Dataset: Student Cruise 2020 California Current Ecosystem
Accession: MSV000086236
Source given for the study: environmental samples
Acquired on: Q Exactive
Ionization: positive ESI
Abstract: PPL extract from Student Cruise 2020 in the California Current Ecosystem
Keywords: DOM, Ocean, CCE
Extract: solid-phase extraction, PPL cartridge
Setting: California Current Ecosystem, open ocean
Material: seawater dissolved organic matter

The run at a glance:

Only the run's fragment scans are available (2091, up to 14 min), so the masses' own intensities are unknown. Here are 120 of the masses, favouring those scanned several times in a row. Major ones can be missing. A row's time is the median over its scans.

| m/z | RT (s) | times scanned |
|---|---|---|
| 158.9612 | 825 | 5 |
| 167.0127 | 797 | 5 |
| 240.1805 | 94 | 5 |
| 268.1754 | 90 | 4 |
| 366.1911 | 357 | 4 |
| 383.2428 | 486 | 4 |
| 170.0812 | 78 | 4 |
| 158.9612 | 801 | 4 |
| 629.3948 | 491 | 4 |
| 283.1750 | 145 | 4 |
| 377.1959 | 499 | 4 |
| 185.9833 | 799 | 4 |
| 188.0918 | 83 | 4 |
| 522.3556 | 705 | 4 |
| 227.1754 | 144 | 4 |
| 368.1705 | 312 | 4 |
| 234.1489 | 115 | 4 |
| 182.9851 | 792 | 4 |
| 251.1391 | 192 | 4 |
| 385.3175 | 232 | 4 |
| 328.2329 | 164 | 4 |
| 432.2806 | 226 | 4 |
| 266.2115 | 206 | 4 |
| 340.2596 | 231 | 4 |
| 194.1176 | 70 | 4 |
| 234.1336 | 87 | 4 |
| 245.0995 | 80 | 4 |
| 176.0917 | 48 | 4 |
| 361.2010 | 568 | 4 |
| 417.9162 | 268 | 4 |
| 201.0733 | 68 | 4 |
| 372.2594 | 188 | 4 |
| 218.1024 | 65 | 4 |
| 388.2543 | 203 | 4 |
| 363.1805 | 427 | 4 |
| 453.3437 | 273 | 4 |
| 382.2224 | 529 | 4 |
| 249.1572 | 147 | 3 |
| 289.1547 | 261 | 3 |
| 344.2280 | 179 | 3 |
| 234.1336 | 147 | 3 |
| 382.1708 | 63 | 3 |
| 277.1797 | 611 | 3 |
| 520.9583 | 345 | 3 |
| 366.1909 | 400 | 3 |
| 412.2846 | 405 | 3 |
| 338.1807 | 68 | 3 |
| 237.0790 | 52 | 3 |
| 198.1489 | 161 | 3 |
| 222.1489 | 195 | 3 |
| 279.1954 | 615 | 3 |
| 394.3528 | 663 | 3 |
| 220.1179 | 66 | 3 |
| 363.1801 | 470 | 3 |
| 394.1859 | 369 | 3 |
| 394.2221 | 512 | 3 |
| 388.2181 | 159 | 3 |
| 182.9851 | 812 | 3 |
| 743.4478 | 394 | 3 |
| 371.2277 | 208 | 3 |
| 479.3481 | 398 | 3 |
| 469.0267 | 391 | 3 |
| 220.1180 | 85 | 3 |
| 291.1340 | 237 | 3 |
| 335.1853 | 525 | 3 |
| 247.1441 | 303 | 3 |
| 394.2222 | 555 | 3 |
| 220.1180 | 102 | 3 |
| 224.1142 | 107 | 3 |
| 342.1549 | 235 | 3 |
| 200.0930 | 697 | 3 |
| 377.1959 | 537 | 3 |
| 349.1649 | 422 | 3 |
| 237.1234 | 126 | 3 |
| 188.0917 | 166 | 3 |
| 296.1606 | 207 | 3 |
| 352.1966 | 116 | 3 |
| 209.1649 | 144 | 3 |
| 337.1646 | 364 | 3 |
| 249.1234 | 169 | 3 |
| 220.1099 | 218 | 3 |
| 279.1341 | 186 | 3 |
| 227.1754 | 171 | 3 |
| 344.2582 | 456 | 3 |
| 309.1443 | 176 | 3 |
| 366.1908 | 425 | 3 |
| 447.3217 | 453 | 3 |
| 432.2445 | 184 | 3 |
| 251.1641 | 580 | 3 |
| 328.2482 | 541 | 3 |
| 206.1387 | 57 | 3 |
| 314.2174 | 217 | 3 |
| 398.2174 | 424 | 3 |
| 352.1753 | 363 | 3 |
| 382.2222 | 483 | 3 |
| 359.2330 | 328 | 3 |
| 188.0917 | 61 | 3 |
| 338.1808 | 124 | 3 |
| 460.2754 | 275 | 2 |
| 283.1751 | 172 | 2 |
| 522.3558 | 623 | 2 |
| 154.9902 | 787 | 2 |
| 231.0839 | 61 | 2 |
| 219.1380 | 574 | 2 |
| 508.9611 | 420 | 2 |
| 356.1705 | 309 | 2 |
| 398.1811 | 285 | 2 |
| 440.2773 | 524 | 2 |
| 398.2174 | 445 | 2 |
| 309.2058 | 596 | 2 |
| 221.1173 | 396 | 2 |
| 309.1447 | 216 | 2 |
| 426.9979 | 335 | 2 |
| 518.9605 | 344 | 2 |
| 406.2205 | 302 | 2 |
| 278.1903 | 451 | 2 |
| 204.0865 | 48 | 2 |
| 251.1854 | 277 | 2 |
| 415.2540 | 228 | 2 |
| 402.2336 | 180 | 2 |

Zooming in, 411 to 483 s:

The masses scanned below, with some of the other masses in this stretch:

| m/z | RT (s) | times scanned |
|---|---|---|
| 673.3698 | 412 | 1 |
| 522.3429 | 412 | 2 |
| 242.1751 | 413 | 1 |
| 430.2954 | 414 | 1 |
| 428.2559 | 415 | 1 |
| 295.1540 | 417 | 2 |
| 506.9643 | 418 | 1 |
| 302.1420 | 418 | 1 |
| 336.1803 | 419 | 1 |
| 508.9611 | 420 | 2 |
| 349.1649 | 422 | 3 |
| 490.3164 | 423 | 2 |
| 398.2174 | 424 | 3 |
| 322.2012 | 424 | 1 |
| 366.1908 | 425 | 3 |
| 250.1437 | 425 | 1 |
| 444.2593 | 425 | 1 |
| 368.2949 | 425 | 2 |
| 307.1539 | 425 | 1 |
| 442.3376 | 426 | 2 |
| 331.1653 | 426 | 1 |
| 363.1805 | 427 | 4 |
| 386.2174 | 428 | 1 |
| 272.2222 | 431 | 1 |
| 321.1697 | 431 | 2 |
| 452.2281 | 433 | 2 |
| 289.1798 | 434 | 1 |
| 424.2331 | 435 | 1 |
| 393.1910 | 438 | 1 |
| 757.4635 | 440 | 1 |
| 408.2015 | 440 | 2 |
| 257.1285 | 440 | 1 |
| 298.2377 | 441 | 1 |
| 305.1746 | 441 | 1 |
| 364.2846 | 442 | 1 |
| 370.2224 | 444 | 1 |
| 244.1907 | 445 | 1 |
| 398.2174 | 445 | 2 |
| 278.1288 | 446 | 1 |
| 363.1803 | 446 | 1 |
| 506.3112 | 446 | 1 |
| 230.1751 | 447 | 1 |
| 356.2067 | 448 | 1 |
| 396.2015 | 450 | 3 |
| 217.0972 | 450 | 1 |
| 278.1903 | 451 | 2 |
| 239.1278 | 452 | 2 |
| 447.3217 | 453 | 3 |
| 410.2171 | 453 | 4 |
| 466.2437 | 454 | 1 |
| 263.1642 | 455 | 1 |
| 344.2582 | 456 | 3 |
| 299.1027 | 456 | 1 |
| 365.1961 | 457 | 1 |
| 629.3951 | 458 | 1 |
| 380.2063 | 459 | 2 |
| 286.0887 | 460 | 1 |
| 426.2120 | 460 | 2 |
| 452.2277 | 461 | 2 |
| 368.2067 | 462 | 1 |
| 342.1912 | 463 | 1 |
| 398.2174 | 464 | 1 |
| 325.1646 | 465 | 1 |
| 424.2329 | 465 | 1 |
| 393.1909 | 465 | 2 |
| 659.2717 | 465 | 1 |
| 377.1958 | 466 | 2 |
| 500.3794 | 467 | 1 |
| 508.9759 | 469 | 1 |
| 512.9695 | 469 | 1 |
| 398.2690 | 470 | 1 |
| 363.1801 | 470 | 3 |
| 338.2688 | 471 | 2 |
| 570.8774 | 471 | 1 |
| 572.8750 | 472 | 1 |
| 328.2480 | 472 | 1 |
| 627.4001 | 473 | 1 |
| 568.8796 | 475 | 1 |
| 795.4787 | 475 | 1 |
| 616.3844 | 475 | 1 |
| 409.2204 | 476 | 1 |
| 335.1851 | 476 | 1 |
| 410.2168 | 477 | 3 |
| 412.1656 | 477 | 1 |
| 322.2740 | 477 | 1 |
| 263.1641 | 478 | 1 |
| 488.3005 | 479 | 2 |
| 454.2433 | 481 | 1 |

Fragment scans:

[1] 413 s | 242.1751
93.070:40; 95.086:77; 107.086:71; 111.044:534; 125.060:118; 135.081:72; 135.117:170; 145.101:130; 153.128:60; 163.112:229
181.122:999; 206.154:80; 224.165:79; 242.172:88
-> Ion formula C13H24NO3+; adduct and structure open. (p = 1.00)

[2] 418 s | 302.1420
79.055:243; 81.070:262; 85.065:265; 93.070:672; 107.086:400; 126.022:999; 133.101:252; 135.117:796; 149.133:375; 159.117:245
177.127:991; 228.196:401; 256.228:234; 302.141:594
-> Ion formula C14H24NO4S+; adduct and structure open. (p = 0.99)

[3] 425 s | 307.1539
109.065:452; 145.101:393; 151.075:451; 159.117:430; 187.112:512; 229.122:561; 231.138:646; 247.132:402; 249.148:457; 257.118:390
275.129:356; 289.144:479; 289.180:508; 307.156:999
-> Ion formula C17H23O5+; adduct and structure open. (p = 1.00).
Ranked candidates for C17H22O5 [M+H]+:
  Tenulin, CC1CC2OC(=O)C3(C)C2C(OC3(C)O)C2(C)C(=O)C=CC12 (0.12)
  something else (0.88)

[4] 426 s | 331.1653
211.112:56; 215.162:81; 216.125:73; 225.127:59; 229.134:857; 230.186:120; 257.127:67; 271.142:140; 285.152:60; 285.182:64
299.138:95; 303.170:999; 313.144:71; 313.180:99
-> Losses from the precursor: CO to 303.170. Ion formula probably C18H23N2O4+. This spectrum alone may not be enough to confirm it. (p = 0.68)

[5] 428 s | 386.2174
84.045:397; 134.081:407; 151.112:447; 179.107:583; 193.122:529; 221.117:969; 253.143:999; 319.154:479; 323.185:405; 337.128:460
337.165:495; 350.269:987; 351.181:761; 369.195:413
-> Losses from the precursor: H2O + NH3 to 351.181. Ion formula C19H32NO7+; adduct and structure open. (p = 0.91)

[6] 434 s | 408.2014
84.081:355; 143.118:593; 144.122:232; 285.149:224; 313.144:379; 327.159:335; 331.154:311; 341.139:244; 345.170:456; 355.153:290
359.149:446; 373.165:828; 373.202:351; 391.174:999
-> Losses from the precursor: H2O + NH3 to 373.165. Ion formula C21H30NO7+; adduct and structure open. (p = 0.97)

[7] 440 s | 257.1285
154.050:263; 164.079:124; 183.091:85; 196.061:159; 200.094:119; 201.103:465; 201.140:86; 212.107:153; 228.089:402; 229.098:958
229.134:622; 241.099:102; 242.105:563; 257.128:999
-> Ion formula C15H17N2O2+; adduct and structure open. (p = 1.00)

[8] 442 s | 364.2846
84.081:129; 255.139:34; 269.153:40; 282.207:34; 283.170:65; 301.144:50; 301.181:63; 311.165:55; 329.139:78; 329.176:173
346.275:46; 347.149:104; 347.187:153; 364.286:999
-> Losses from the precursor: H2O to 346.275. Ion formula probably C22H38NO3+.

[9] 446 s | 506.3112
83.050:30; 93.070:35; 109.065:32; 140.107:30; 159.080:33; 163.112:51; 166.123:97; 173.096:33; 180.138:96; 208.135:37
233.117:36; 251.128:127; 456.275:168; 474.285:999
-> Ion C28H44NO7+, likely [M+H]+ of C28H43NO7; structure open. (p = 0.83).
Ranked candidates for C28H43NO7 [M+H]+:
  COC(=O)CC1CC2(CO2)C(O)C(C=CC(C)=CCC2OC(C)C(NC(=O)C=CC(C)C)CC2C)O1 (0.06)
  COC(=O)CC1CC2(CC2)C(O)C(C=CC(C)=CCC2OC(C)C(NC(=O)C=CC(C)O)CC2C)O1 (0.05)
  something else (0.89)

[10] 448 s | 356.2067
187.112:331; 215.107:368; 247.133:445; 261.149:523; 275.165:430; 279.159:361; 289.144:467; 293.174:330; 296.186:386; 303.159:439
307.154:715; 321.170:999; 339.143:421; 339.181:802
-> Ion formula C18H30NO6+; adduct and structure open. (p = 1.00)

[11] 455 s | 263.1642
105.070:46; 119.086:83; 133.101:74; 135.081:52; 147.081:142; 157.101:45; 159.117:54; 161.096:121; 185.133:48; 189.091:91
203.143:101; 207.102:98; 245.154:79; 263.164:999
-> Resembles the [M+H]+ spectrum of Terrecyclic Acid (C=C1C(=O)CC2C3CCC(C(=O)O)C12CC3(C)C, m/z 249.1485); the precursor differs by +CH2. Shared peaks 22, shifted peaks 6. Ion C16H23O3+, neutral C16H22O3. The formula is firmer than the structure.

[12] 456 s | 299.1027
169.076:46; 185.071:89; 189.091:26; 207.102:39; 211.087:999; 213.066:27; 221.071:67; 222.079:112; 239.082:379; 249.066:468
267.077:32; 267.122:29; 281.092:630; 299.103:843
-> Ion formula C16H15N2O4+; adduct and structure open. (p = 1.00) Class: Harmala alkaloids.

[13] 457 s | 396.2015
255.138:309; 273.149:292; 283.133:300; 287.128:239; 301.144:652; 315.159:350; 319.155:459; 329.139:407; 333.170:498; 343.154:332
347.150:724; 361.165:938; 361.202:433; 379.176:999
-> Ion C20H30NO7+, likely [M+NH4]+ of C20H26O7; structure open. (p = 0.96)

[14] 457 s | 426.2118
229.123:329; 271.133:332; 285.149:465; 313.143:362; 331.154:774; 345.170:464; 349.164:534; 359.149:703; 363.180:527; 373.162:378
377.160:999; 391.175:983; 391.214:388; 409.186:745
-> Ion C21H32NO8+, likely [M+NH4]+ of C21H28O8; structure open. (p = 0.97)

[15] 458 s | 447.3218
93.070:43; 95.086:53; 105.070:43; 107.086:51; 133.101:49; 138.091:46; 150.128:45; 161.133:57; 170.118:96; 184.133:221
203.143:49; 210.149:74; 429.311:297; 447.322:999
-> Ion formula C26H43N2O4+; adduct and structure open. (p = 1.00)

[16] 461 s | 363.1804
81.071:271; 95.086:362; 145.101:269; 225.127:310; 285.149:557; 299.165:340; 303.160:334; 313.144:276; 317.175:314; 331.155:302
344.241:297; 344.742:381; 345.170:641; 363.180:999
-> Ion C20H27O6+, likely [M+H]+ of C20H26O6; structure open. (p = 0.94)

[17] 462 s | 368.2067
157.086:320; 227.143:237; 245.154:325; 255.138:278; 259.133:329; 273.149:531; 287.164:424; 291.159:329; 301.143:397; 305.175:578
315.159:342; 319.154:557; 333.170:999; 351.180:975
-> Ion C19H30NO6+, likely [M+NH4]+ of C19H26O6; structure open. (p = 0.98)

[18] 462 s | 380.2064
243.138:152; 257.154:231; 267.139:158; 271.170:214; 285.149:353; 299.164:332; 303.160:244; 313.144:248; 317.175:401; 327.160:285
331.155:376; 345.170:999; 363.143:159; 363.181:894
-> Ion C20H30NO6+, likely [M+NH4]+ of C20H26O6; structure open. (p = 0.97)

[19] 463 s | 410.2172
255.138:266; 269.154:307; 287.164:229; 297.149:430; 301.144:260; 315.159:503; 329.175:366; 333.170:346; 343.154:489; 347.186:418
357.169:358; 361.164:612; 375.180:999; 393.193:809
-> Ion C21H32NO7+, likely [M+NH4]+ of C21H28O7; structure open. (p = 0.96)

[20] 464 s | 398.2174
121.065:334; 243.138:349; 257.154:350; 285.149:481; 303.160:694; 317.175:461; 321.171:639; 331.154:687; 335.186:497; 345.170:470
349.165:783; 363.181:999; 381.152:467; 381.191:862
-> Ion C20H32NO7+, likely [M+NH4]+ of C20H28O7; structure open. (p = 0.95)

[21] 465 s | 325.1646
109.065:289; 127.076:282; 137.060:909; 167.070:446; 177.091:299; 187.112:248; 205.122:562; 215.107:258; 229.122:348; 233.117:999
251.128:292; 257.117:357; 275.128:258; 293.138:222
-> Ion formula C17H25O6+; adduct and structure open. (p = 1.00)

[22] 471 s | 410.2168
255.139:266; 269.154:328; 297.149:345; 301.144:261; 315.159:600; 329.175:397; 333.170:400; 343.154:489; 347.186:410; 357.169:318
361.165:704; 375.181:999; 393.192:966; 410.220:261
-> Ion C21H32NO7+, likely [M+NH4]+ of C21H28O7; structure open. (p = 0.94)

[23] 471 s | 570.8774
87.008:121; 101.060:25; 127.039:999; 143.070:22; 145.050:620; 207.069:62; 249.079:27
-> Small ions: 127.039 C6H7O3+, 87.008 C3H3O3+.

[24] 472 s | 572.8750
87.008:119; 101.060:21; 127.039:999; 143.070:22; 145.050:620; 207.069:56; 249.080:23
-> Small ions: 127.039 C6H7O3+, 87.008 C3H3O3+.

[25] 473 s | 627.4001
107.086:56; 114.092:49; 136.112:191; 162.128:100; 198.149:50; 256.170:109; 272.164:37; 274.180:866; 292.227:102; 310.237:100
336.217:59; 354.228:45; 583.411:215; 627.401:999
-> Losses from the precursor: CO2 to 583.411. Ion C36H55N2O7+, likely [M+H]+ of C36H54N2O7; structure open. (p = 0.87)

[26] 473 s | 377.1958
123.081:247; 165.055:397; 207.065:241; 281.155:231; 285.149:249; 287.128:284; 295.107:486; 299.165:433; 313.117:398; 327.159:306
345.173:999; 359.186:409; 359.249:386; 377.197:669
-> Losses from the precursor: H2O to 359.186. Ion C21H29O6+, likely [M+H]+ of C21H28O6; structure open. (p = 0.83).
Ranked candidates for C21H28O6 [M+H]+:
  picrasin B, COC1=C(C)C2CC(=O)OC3CC4C(C)CC(O)C(=O)C4(C)C(C1=O)C32C (0.13)
  C=C1C(=O)C23CC1CC(O)C2C12COC(OC)C1C(C)(C)CCC2OC3=O (0.07)
  COC1CC(C)C2CC3OC(=O)CC4C(C)=C(O)C(=O)C(C2(C)C1=O)C34C (in silico) (0.07)
  6-Epiangustifolin, C=C1C(=O)C23CC1CC(O)C2C1(CCCC2(C)COC(OC)C21)COC3=O (0.04)
  something else (0.69)

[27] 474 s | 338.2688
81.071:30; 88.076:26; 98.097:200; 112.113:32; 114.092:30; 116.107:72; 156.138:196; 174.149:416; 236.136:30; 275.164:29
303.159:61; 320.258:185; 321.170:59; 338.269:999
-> Ion C20H36NO3+, likely [M+H]+ of C20H35NO3; structure open. (p = 0.84)

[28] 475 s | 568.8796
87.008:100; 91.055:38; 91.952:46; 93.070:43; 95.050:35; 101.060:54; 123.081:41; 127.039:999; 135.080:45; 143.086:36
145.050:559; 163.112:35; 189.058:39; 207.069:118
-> Small ions: 127.039 C6H7O3+, 101.060 C5H9O2+, 87.008 C3H3O3+.

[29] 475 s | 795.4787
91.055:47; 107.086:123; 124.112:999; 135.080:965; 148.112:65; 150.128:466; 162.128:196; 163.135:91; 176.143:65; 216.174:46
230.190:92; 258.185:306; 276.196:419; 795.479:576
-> Small ions: 162.128 C11H16N+, 150.128 C10H16N+, 148.112 C10H14N+, 124.112 C8H14N+, 107.086 C8H11+.

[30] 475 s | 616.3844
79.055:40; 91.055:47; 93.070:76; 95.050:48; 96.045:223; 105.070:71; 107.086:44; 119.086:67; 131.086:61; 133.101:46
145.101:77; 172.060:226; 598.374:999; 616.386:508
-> Ion formula C35H54NO8+; adduct and structure open. (p = 0.98)

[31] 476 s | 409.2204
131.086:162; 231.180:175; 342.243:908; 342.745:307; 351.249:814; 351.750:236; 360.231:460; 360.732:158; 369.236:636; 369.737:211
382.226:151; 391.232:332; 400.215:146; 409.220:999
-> Ion formula probably C20H34NaO7+. This ion alone may not settle the call. Much of the strong signal is not assigned to this ion.

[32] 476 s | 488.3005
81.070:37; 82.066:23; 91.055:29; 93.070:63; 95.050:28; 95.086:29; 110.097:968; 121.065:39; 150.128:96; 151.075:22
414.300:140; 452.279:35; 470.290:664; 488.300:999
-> Ion formula C28H42NO6+; adduct and structure open. (p = 0.98)

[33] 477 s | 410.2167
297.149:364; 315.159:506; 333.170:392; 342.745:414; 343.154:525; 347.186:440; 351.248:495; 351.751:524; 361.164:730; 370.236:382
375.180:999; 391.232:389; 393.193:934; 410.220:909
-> Ion C21H32NO7+, likely [M+NH4]+ of C21H28O7; structure open. (p = 0.98)

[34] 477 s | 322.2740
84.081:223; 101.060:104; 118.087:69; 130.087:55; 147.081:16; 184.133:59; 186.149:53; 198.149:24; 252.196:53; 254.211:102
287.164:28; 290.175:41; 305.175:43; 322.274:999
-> Losses from the precursor: C5H8 to 254.211. Ion formula probably C20H36NO2+. (p = 0.81)

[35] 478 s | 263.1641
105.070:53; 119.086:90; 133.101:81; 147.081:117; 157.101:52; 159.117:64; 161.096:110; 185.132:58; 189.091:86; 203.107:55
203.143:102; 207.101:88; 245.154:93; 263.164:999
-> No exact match. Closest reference: Damsin, C=C1C(=O)OC2C1CCC(C)C1CCC(=O)C12C ([M+H]+ 249.1485), shifted by +14.0157 (+CH2). (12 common, 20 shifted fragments) That gives C16H22O3 ([M+H]+). Treat the relationship as a lead only.

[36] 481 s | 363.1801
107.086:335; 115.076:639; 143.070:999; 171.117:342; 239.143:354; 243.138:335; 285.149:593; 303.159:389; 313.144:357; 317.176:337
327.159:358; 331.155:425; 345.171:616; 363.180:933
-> Ion formula C20H27O6+; adduct and structure open. (p = 1.00)

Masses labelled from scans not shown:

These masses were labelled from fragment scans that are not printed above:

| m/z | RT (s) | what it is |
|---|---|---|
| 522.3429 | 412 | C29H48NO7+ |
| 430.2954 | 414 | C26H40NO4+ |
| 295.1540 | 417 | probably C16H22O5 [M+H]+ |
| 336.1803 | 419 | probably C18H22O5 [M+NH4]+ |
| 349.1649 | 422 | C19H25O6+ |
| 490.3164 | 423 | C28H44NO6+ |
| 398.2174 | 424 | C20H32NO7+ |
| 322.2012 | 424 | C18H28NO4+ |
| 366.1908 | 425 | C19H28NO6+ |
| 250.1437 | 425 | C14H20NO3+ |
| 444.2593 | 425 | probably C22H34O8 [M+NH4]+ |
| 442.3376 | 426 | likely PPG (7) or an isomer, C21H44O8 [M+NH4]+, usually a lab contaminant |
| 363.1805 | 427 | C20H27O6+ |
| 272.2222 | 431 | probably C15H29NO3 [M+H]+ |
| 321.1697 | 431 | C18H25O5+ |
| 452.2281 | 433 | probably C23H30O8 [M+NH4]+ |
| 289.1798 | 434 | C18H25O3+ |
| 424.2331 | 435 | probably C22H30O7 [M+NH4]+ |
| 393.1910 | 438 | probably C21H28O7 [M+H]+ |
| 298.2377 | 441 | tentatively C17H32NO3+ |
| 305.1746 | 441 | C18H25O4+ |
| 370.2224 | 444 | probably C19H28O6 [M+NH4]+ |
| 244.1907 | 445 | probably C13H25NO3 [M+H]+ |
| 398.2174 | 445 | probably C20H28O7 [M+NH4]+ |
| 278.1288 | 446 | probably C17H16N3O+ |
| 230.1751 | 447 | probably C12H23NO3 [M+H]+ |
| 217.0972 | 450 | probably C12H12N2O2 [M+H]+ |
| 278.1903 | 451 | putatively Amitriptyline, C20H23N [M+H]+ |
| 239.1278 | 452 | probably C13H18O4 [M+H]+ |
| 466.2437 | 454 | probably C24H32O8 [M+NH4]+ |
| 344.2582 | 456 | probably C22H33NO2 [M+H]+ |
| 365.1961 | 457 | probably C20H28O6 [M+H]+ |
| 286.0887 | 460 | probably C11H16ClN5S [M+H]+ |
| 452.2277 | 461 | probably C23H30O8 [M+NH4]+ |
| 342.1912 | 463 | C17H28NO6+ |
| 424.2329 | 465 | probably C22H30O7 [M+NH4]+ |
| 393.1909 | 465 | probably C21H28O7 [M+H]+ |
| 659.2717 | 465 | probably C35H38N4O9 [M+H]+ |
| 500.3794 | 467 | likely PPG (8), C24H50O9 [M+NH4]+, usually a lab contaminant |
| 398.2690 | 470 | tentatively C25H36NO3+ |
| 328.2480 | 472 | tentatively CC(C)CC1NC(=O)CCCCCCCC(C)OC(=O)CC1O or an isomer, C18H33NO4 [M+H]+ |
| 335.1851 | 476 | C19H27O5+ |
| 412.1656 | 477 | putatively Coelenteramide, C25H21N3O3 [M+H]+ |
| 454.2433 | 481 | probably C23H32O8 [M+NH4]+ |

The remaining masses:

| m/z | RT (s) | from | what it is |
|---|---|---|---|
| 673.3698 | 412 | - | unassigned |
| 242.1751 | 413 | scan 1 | C13H24NO3+ |
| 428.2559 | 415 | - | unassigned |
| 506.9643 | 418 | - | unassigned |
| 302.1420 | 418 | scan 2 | C14H24NO4S+ |
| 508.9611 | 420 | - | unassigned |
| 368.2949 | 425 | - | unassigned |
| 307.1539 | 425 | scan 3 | C17H23O5+ |
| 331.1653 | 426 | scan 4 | tentatively C18H23N2O4+ |
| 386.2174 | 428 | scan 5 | C19H32NO7+ |
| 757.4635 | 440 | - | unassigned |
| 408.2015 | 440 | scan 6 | C21H30NO7+ |
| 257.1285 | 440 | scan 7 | C15H17N2O2+ |
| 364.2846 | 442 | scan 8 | tentatively C22H38NO3+ |
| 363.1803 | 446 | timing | probably [M+H-H2O]+ of the molecule that gives 398.2174 (C20H28O7) |
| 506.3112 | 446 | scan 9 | probably C28H43NO7 [M+H]+ |
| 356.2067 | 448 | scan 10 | C18H30NO6+ |
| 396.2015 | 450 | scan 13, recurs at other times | probably C20H26O7 [M+NH4]+ (perhaps background, or a peak's tail) |
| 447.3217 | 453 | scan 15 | C26H43N2O4+ |
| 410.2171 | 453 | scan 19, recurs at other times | probably C21H28O7 [M+NH4]+ (perhaps background, or a peak's tail) |
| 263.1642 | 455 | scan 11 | probably C16H22O3 [M+H]+ |
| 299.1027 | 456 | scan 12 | C16H15N2O4+ |
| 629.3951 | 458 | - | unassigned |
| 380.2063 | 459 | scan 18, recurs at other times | probably C20H26O6 [M+NH4]+ (perhaps background, or a peak's tail) |
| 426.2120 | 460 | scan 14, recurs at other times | probably C21H28O8 [M+NH4]+ (perhaps background, or a peak's tail) |
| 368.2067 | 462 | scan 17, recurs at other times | probably C19H26O6 [M+NH4]+ (perhaps background, or a peak's tail) |
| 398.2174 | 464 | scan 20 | probably C20H28O7 [M+NH4]+ |
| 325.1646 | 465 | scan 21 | C17H25O6+ |
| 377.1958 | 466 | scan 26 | probably C21H28O6 [M+H]+ |
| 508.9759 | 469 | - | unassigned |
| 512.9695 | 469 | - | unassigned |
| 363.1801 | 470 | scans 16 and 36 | probably C20H26O6 [M+H]+ |
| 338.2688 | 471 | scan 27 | probably C20H35NO3 [M+H]+ |
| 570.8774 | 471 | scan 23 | unassigned |
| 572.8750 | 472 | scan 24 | unassigned |
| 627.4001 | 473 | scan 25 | probably C36H54N2O7 [M+H]+ |
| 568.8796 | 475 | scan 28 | unassigned |
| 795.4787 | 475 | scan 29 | unassigned |
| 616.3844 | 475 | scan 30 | C35H54NO8+ |
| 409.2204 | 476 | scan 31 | tentatively C20H34NaO7+ (the spectrum may be mixed) |
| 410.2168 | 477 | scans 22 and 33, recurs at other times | probably C21H28O7 [M+NH4]+ (perhaps background, or a peak's tail) |
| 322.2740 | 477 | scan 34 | tentatively C20H36NO2+ |
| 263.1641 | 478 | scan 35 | probably C16H22O3 [M+H]+ |
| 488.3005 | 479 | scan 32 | C28H42NO6+ |

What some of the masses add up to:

- At 445 s, 2 masses probably come from one molecule, C20H28O7: 398.2174 [M+NH4]+ and 363.1803 [M+H-H2O]+.